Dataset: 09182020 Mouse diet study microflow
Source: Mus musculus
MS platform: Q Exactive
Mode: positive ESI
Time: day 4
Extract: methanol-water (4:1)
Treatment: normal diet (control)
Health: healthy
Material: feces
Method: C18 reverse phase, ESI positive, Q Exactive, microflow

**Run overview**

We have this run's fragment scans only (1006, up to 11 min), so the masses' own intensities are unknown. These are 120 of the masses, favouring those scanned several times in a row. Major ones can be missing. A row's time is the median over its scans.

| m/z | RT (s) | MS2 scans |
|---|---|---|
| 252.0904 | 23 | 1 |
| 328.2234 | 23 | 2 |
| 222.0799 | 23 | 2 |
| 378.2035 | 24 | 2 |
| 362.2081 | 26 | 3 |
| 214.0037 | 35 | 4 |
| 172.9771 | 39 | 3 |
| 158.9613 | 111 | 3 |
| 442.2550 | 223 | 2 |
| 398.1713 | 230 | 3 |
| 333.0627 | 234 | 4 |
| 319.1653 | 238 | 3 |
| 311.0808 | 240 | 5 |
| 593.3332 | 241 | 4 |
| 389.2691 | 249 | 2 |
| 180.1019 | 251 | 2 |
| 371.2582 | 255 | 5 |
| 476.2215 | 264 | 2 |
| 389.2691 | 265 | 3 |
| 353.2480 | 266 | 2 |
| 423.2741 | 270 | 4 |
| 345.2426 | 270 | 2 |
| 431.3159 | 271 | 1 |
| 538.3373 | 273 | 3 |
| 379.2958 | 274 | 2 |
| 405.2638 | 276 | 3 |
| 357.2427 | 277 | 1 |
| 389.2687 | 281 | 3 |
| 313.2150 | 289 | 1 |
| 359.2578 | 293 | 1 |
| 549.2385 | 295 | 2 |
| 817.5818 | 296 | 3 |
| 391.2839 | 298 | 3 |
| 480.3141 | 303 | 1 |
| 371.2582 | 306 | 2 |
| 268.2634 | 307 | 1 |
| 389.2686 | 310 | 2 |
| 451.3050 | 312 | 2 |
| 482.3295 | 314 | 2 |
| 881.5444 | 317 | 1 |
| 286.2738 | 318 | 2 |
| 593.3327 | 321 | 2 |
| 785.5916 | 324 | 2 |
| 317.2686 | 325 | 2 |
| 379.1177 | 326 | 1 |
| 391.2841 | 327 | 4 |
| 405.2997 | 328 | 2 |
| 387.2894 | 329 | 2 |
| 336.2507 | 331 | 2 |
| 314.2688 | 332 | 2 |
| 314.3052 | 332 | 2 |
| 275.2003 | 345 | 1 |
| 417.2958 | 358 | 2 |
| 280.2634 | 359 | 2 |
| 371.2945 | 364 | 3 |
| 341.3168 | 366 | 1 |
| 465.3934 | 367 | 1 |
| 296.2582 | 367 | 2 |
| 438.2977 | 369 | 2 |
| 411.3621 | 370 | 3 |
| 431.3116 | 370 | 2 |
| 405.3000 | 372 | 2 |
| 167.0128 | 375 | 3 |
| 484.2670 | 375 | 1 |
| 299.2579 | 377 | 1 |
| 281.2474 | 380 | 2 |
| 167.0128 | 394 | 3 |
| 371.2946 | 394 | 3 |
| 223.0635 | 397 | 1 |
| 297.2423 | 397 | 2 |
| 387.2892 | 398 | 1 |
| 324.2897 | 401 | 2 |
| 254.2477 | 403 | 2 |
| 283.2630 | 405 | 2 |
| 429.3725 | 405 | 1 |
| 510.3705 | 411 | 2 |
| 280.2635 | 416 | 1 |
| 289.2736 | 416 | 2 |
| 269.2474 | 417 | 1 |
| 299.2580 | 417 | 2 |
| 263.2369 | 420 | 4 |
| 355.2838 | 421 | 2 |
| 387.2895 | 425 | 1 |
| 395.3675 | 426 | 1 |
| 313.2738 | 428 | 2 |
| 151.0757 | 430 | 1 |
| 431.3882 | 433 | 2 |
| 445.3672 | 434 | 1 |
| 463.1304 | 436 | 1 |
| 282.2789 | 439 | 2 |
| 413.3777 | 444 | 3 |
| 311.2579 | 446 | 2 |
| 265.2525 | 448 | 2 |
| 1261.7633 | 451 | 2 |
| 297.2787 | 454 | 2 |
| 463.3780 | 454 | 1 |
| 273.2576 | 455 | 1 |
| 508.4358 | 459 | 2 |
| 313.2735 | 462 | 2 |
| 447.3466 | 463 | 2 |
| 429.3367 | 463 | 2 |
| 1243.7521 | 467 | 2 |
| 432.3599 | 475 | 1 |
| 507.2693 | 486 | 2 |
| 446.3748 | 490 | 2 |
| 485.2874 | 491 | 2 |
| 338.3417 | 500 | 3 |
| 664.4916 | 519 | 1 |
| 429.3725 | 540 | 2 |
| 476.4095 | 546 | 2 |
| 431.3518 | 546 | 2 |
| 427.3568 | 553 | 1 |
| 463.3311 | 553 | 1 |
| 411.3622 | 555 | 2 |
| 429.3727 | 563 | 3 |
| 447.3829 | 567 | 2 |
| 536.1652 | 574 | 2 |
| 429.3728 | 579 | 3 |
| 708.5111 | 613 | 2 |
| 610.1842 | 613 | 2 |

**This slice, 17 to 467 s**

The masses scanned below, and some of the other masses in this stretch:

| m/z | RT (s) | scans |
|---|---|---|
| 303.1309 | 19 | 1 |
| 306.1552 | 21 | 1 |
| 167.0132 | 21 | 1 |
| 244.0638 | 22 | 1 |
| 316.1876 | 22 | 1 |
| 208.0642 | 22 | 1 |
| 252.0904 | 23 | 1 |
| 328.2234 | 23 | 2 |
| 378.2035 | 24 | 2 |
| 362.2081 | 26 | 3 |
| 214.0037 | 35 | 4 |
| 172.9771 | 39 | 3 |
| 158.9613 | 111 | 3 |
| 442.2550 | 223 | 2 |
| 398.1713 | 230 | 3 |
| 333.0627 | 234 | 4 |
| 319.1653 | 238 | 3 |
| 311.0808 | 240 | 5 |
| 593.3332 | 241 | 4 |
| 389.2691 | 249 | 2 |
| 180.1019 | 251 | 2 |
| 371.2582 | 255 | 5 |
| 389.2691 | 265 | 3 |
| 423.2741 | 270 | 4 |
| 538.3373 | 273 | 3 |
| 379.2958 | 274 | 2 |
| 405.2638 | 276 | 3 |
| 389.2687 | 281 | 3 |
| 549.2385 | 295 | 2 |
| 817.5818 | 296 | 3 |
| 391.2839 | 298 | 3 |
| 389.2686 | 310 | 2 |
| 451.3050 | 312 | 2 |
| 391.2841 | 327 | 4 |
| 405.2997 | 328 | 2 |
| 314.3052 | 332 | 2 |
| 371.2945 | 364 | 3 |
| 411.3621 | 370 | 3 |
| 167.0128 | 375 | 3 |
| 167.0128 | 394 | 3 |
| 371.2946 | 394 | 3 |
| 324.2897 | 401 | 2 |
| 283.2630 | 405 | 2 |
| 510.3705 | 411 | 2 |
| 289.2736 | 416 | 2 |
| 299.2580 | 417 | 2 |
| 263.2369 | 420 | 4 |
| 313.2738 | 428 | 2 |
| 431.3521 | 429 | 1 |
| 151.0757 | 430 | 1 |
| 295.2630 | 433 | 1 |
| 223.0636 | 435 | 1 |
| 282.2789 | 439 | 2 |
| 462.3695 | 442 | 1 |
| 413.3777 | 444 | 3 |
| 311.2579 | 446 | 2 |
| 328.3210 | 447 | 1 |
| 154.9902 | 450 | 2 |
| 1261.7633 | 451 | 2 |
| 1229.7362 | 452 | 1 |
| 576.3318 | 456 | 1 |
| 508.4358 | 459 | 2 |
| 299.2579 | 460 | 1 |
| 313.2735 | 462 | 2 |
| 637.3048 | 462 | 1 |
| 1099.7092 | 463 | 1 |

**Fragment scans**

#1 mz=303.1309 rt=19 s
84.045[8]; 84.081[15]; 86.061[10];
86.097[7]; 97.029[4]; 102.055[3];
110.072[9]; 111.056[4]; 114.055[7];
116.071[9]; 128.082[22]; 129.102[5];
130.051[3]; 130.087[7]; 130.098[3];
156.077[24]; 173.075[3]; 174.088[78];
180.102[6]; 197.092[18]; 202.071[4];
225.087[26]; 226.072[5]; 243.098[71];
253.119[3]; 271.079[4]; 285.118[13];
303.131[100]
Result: Best ion formula, uncertain: C14H20N2NaO4+. The call may need more than this one scan.

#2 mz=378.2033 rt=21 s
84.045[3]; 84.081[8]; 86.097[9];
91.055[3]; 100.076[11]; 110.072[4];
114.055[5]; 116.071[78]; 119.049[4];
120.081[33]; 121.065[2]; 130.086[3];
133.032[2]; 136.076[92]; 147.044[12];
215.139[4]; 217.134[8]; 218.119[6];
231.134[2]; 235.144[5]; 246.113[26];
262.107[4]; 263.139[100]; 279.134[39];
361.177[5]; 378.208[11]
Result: Tentatively Val-Tyr-Pro, CC(C)C(N)C(=O)NC(Cc1ccc(O)cc1)C(=O)N1CCCC1C(=O)O or a related isomer (C19H27N3O5, [M+H]+). Class: Carboxylic acids and derivatives.
Peak formulas, by exact mass: 361.177 C19H25N2O5+ (loss of NH3) | 279.134 C14H19N2O4+ (loss of C5H9NO) | 263.139 C14H19N2O3+ | 246.113 C14H16NO3+ | 235.144 C13H19N2O2+ | 218.119 C13H16NO2+ | 217.134 C13H17N2O+ | 215.139 C10H19N2O3+ | 147.044 C9H7O2+ | 136.076 C8H10NO+ | 120.081 C8H10N+ | 119.049 C8H7O+ | 116.071 C5H10NO2+ | 114.055 C5H8NO2+ | 110.072 C5H8N3+ | 100.076 C5H10NO+ | 86.097 C5H12N+ | 84.081 C5H10N+
Structure candidates for C19H27N3O5 [M+H]+, most likely first: Val-Tyr-Pro, CC(C)C(N)C(=O)NC(Cc1ccc(O)cc1)C(=O)N1CCCC1C(=O)O (13%) | NCCCCC(=O)NC(Cc1ccc(O)cc1)C(=O)N1CCCC1C(=O)O (in silico) (11%) | Tyr-Val-Pro, CC(C)C(NC(=O)C(N)Cc1ccc(O)cc1)C(=O)N1CCCC1C(=O)O (7%) | none of these (69%)

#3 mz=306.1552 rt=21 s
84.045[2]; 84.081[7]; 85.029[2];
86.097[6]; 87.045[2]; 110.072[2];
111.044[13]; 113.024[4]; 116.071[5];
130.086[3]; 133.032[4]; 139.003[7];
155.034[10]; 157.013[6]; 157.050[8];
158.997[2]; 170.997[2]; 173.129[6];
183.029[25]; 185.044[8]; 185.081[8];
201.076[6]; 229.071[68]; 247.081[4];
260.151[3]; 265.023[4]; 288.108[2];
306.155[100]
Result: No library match. No formula scored well. Small ions: 173.129 C8H17N2O2+, 157.050 C7H9O4+, 130.086 C6H12NO2+, 116.071 C5H10NO2+, 113.024 C5H5O3+, 111.044 C6H7O2+, 86.097 C5H12N+, 84.081 C5H10N+.

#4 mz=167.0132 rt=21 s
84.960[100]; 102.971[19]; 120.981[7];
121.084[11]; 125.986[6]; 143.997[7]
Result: Likely inorganic or metal-containing ion.

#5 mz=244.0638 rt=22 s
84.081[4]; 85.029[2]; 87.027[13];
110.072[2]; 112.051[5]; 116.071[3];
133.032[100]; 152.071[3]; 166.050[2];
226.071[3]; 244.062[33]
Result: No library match. Tentative formulas, best first: C10H14NO4S+, score 0.79. Top candidate: [M+H]+ of C10H13NO4S. If C10H14NO4S+: fragments: 133.032 C5H9O2S+, 87.027 C4H7S+, 84.081 C5H10N+.

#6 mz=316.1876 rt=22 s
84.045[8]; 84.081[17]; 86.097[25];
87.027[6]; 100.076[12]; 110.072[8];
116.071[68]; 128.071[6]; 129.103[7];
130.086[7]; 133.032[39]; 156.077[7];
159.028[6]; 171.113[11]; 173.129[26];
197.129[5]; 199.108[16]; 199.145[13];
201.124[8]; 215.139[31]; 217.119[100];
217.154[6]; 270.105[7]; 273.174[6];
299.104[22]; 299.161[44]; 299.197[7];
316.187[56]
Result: Likely formula C14H25N3O5 ([M+H]+, ion C14H26N3O5+).
Peak formulas, by exact mass: 316.187 C14H26N3O5+ precursor | 299.161 C14H23N2O5+ (loss of NH3) | 217.154 C10H21N2O3+ (loss of C4H5NO2) | 217.119 C9H17N2O4+ (loss of C5H9NO) | 215.139 C10H19N2O3+ | 201.124 C9H17N2O3+ | 199.145 C10H19N2O2+ | 199.108 C9H15N2O3+ | 197.129 C10H17N2O2+ | 173.129 C8H17N2O2+ | 171.113 C8H15N2O2+ | 159.028 C6H7O5+ | 156.077 C6H10N3O2+ | 130.086 C6H12NO2+ | 129.103 C6H13N2O+ | 128.071 C6H10NO2+ | 116.071 C5H10NO2+ | 110.072 C5H8N3+ | 100.076 C5H10NO+ | 86.097 C5H12N+ | 84.081 C5H10N+ | 84.045 C4H6NO+
Structure candidates for C14H25N3O5 [M+H]+, most likely first: Thr-Val-Pro, CC(C)C(NC(=O)C(N)C(C)O)C(=O)N1CCCC1C(=O)O (12%) | none of these (88%)

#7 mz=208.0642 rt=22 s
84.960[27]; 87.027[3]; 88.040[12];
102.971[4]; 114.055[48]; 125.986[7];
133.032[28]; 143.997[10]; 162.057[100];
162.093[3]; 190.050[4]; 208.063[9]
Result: The ion is C7H14NO4S+.

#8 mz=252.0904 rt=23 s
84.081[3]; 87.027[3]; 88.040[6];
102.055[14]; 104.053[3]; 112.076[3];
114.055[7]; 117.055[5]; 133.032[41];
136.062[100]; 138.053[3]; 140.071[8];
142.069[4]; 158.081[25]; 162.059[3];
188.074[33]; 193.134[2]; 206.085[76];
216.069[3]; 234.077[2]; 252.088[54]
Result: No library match. No formula scored well. Neutral losses: CH2O2 to 206.085, CH2O2 + H2O to 188.074. Small ions: 158.081 C7H12NO3+, 136.062 C5H6N5+, 114.055 C5H8NO2+, 102.055 C4H8NO2+, 88.040 C3H6NO2+.

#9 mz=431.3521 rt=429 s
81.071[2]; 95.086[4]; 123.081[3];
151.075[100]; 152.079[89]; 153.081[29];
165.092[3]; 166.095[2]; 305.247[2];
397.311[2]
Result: Likely formula C28H46O3 ([M+H]+, ion C28H47O3+). Some main peaks are unassigned, so the spectrum may be mixed.

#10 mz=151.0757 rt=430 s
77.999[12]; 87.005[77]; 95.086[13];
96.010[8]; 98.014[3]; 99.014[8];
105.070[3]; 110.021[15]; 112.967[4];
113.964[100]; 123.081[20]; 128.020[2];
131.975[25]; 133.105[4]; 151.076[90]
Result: The ion is C9H11O2+. Possibly formed in the source. Some main peaks are unassigned, so the spectrum may be mixed.

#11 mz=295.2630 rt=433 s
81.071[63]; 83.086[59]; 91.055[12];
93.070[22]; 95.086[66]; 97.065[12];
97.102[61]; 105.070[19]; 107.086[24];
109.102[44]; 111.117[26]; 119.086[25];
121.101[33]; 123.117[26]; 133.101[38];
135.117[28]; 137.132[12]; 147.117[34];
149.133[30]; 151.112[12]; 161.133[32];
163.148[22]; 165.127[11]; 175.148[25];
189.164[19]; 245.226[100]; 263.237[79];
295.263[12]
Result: Likely formula C19H34O2 ([M+H]+, ion C19H35O2+). Class: Fatty Acyls.
Peak formulas, by exact mass: 295.263 C19H35O2+ precursor | 263.237 C18H31O+ (loss of CH4O) | 245.226 C18H29+ | 165.127 C11H17O+ | 163.148 C12H19+ | 161.133 C12H17+ | 151.112 C10H15O+ | 149.133 C11H17+ | 147.117 C11H15+ | 137.132 C10H17+ | 135.117 C10H15+ | 133.101 C10H13+ | 123.117 C9H15+ | 119.086 C9H11+ | 111.117 C8H15+ | 109.102 C8H13+ | 107.086 C8H11+ | 105.070 C8H9+ | 97.102 C7H13+ | 97.065 C6H9O+ | 95.086 C7H11+ | 93.070 C7H9+ | 91.055 C7H7+ | 83.086 C6H11+ | 81.071 C6H9+

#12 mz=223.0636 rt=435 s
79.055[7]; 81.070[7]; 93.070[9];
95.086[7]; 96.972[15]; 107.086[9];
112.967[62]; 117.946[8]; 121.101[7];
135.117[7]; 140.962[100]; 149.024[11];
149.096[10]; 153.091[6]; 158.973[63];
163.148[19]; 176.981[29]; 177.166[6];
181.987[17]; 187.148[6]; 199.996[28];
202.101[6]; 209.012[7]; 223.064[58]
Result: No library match. No formula scored well. Small ions: 107.086 C8H11+, 95.086 C7H11+, 93.070 C7H9+, 81.070 C6H9+, 79.055 C6H7+.

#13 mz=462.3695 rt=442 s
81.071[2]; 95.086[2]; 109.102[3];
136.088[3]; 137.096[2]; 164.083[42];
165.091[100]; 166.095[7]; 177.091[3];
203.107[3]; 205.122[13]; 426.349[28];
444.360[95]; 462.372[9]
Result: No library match. Tentative formulas, best first: C27H48N3O3+, score 0.51; C25H53NO4P+, score 0.48. Top candidate: [M+H]+ of C27H47N3O3. If C27H48N3O3+: fragment formulas: 444.360 C27H46N3O2+, 426.349 C27H44N3O+, 205.122 C13H17O2+, 165.091 C10H13O2+. Neutral losses: H2O to 444.360, 2 H2O to 426.349.

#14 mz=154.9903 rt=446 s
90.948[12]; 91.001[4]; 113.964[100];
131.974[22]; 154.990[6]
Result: Likely inorganic or metal-containing ion.

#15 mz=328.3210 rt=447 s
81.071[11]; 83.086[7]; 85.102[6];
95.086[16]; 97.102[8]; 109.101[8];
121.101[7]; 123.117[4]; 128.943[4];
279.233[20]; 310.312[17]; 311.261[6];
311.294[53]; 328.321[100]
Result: Likely NAE 18:0, CCCCCCCCCCCCCCCCCC(=O)NCCO or a close isomer (C20H41NO2, [M+H]+).
Peak formulas, by exact mass: 328.321 C20H42NO2+ precursor | 311.294 C20H39O2+ (loss of NH3) | 310.312 C20H40NO+ (loss of H2O) | 123.117 C9H15+ | 109.101 C8H13+ | 97.102 C7H13+ | 95.086 C7H11+ | 85.102 C6H13+ | 83.086 C6H11+ | 81.071 C6H9+

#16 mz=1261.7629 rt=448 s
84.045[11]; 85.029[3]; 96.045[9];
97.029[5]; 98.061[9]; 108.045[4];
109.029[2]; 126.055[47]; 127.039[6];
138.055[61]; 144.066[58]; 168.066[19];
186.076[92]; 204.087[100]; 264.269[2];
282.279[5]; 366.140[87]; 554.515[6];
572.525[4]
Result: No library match. No formula scored well. Small ions: 168.066 C8H10NO3+, 144.066 C6H10NO3+, 138.055 C7H8NO2+, 127.039 C6H7O3+, 126.055 C6H8NO2+, 98.061 C5H8NO+, 97.029 C5H5O2+, 96.045 C5H6NO+, 84.045 C4H6NO+.

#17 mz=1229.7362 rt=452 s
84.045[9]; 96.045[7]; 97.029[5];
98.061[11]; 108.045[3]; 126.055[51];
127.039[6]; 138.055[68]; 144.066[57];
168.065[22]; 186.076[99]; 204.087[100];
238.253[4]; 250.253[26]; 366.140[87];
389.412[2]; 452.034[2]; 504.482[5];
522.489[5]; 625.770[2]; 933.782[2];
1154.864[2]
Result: Best ion formula, uncertain: C59H109N2O24+.
Peak formulas, by exact mass: 366.140 C14H24NO10+ | 250.253 C17H32N+ | 204.087 C8H14NO5+ | 186.076 C8H12NO4+ | 168.065 C8H10NO3+ | 144.066 C6H10NO3+ | 138.055 C7H8NO2+ | 127.039 C6H7O3+ | 126.055 C6H8NO2+ | 98.061 C5H8NO+ | 97.029 C5H5O2+ | 96.045 C5H6NO+ | 84.045 C4H6NO+

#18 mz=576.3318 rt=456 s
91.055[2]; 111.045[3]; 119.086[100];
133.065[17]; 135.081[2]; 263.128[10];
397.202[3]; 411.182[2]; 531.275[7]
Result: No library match. Tentative formulas, best first: C35H46NO6+, score 0.73. If C35H46NO6+: assigned product ions: 531.275 C33H39O6+, 263.128 C15H19O4+, 133.065 C9H9O+, 119.086 C9H11+.

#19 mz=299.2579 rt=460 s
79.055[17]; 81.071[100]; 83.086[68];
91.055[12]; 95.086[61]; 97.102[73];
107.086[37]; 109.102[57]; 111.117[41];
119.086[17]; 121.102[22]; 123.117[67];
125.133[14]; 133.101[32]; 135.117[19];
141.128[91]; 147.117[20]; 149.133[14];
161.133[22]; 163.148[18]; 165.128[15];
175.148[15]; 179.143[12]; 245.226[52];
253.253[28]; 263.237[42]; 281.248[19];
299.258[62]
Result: Likely formula C18H34O3 ([M+H]+, ion C18H35O3+).
Peak formulas, by exact mass: 299.258 C18H35O3+ precursor | 281.248 C18H33O2+ (loss of H2O) | 263.237 C18H31O+ (loss of 2 H2O) | 253.253 C17H33O+ (loss of CH2O2) | 245.226 C18H29+ (loss of 3 H2O) | 163.148 C12H19+ | 161.133 C12H17+ | 149.133 C11H17+ | 147.117 C11H15+ | 141.128 C9H17O+ | 135.117 C10H15+ | 133.101 C10H13+ | 125.133 C9H17+ | 123.117 C9H15+ | 119.086 C9H11+ | 111.117 C8H15+ | 109.102 C8H13+ | 107.086 C8H11+ | 97.102 C7H13+ | 95.086 C7H11+ | 91.055 C7H7+ | 83.086 C6H11+ | 81.071 C6H9+ | 79.055 C6H7+
Structure candidates for C18H34O3 [M+H]+, most likely first: FA 18:1+1O, CCCCCCCCC1OC1CCCCCCCC(=O)O (15%) | 10-Oxooctadecanoic acid, CCCCCCCCC(=O)CCCCCCCCC(=O)O (5%) | 12-Oxooctadecanoic acid, CCCCCCC(=O)CCCCCCCCCCC(=O)O (4%) | none of these (76%)

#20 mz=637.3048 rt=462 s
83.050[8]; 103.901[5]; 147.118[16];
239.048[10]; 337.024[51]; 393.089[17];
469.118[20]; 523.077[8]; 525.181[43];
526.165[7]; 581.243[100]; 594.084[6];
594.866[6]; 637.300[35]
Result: Tentatively CC(C)(C)c1ccc(OP2(=O)OCC3(CO2)COP(=O)(Oc2ccc(C(C)(C)C)cc2C(C)(C)C)OC3)c(C(C)(C)C)c1 (C33H50O8P2, [M+H]+). Class: Organic phosphoric acids and derivatives.
Peak formulas, by exact mass: 637.300 C33H51O8P2+ precursor | 581.243 C29H43O8P2+ (loss of C4H8) | 525.181 C25H35O8P2+ | 469.118 C21H27O8P2+ | 337.024 C11H15O8P2+ | 239.048 C11H12O4P+ | 147.118 C11H15+ | 83.050 C5H7O+
Structure candidates for C33H50O8P2 [M+H]+, most likely first: CC(C)(C)c1ccc(OP2(=O)OCC3(CO2)COP(=O)(Oc2ccc(C(C)(C)C)cc2C(C)(C)C)OC3)c(C(C)(C)C)c1 (64%) | none of these (36%)

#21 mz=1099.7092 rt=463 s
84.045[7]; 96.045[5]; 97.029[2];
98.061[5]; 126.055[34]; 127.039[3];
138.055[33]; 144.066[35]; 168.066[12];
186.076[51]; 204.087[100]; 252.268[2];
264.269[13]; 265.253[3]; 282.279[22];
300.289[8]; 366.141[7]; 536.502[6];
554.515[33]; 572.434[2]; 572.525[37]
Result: Best ion formula, uncertain: C54H103N2O20+.
Peak formulas, by exact mass: 366.141 C14H24NO10+ | 282.279 C18H36NO+ | 264.269 C18H34N+ | 204.087 C8H14NO5+ | 186.076 C8H12NO4+ | 168.066 C8H10NO3+ | 144.066 C6H10NO3+ | 138.055 C7H8NO2+ | 126.055 C6H8NO2+ | 98.061 C5H8NO+ | 96.045 C5H6NO+ | 84.045 C4H6NO+

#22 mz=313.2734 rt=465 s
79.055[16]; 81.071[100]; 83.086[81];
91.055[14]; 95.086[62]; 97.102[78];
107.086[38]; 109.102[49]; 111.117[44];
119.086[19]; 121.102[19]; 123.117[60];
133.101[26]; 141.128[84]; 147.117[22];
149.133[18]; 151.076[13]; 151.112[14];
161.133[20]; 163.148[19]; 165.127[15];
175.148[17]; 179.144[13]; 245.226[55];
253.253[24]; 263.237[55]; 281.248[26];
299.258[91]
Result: Likely formula C19H36O3 ([M+H]+, ion C19H37O3+).
Peak formulas, by exact mass: 299.258 C18H35O3+ (loss of CH2) | 281.248 C18H33O2+ (loss of CH4O) | 263.237 C18H31O+ | 253.253 C17H33O+ (loss of C2H4O2) | 245.226 C18H29+ | 165.127 C11H17O+ | 163.148 C12H19+ | 161.133 C12H17+ | 151.112 C10H15O+ | 149.133 C11H17+ | 147.117 C11H15+ | 141.128 C9H17O+ | 133.101 C10H13+ | 123.117 C9H15+ | 119.086 C9H11+ | 111.117 C8H15+ | 109.102 C8H13+ | 107.086 C8H11+ | 97.102 C7H13+ | 95.086 C7H11+ | 91.055 C7H7+ | 83.086 C6H11+ | 81.071 C6H9+ | 79.055 C6H7+
Structure candidates for C19H36O3 [M+H]+, most likely first: Methyl 10-oxooctadecanoate, CCCCCCCCC(=O)CCCCCCCCC(=O)OC (17%) | CCCCCCCCC1OC1CCCCCCCC(=O)OC (3%) | none of these (80%)

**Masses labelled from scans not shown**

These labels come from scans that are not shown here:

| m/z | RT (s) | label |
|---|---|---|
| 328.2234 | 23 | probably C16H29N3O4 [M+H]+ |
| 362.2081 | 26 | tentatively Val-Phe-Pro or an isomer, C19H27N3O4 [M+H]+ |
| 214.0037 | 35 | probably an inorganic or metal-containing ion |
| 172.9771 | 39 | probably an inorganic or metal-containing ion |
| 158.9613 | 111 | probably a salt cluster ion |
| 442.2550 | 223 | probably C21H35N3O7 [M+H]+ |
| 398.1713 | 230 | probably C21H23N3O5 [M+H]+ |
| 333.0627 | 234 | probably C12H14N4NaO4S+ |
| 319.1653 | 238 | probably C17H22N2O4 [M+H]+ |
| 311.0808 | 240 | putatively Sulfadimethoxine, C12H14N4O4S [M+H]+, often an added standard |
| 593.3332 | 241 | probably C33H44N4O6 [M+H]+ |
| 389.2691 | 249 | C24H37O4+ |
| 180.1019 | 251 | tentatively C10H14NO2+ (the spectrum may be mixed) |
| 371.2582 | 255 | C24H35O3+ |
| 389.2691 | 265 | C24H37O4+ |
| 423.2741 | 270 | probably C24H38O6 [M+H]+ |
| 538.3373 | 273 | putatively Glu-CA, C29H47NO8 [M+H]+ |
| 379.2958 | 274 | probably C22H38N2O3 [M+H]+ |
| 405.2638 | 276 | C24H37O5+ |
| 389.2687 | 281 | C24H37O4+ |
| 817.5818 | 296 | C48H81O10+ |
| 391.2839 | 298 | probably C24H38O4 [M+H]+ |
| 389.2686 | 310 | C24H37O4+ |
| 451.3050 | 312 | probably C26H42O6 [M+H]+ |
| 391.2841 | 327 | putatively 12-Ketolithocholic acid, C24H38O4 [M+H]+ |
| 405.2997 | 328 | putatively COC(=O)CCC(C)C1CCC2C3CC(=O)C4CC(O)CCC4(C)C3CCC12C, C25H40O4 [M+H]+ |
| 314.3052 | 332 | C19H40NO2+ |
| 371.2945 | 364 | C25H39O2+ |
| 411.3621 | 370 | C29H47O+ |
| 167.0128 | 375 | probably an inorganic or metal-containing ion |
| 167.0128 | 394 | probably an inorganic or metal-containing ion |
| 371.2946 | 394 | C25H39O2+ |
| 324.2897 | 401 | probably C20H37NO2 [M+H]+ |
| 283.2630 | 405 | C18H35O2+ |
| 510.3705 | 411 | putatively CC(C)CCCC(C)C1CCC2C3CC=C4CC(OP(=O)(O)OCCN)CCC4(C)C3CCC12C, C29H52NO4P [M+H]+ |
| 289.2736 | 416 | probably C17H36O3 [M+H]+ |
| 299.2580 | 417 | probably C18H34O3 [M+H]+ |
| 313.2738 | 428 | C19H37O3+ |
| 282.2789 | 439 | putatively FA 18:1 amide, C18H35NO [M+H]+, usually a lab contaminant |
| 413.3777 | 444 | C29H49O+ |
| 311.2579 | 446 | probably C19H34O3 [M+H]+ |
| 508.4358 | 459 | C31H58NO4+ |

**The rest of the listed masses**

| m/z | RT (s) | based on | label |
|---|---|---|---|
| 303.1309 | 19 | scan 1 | tentatively C14H20N2NaO4+ |
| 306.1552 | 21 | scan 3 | no label |
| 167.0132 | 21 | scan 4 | probably an inorganic or metal-containing ion |
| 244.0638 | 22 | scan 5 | no label |
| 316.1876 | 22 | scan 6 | probably C14H25N3O5 [M+H]+ |
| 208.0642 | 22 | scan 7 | probably C7H14NO4S+ |
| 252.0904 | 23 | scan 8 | no label |
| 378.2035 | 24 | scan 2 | tentatively Val-Tyr-Pro or an isomer, C19H27N3O5 [M+H]+ |
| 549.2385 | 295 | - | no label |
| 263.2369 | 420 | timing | probably [M+H-2H2O]+ of the molecule that gives 299.2580 (C18H34O3) |
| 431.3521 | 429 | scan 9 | probably C28H46O3 [M+H]+ (the spectrum may be mixed) |
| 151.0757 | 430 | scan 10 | probably C9H11O2+ (the spectrum may be mixed) |
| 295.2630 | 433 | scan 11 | probably C19H34O2 [M+H]+ |
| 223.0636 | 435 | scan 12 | no label |
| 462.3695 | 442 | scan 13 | no label |
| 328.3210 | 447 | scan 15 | likely NAE 18:0 or an isomer, C20H41NO2 [M+H]+ |
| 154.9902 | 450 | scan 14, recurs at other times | probably an inorganic or metal-containing ion (perhaps background, or a peak's tail) |
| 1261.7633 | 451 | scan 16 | no label |
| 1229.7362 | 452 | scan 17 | tentatively C59H109N2O24+ |
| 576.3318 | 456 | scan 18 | no label |
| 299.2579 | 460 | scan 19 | probably C18H34O3 [M+H]+ |
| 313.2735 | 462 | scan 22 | probably C19H36O3 [M+H]+ |
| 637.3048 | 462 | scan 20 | tentatively CC(C)(C)c1ccc(OP2(=O)OCC3(CO2)COP(=O)(Oc2ccc(C(C)(C)C)cc2C(C)(C)C)OC3)c(C(C)(C)C)c1, C33H50O8P2 [M+H]+, usually a lab contaminant |
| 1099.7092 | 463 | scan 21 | tentatively C54H103N2O20+ |

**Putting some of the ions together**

- At 417 s, 2 masses probably come from one molecule, C18H34O3: 299.2580 [M+H]+ and 263.2369 [M+H-2H2O]+.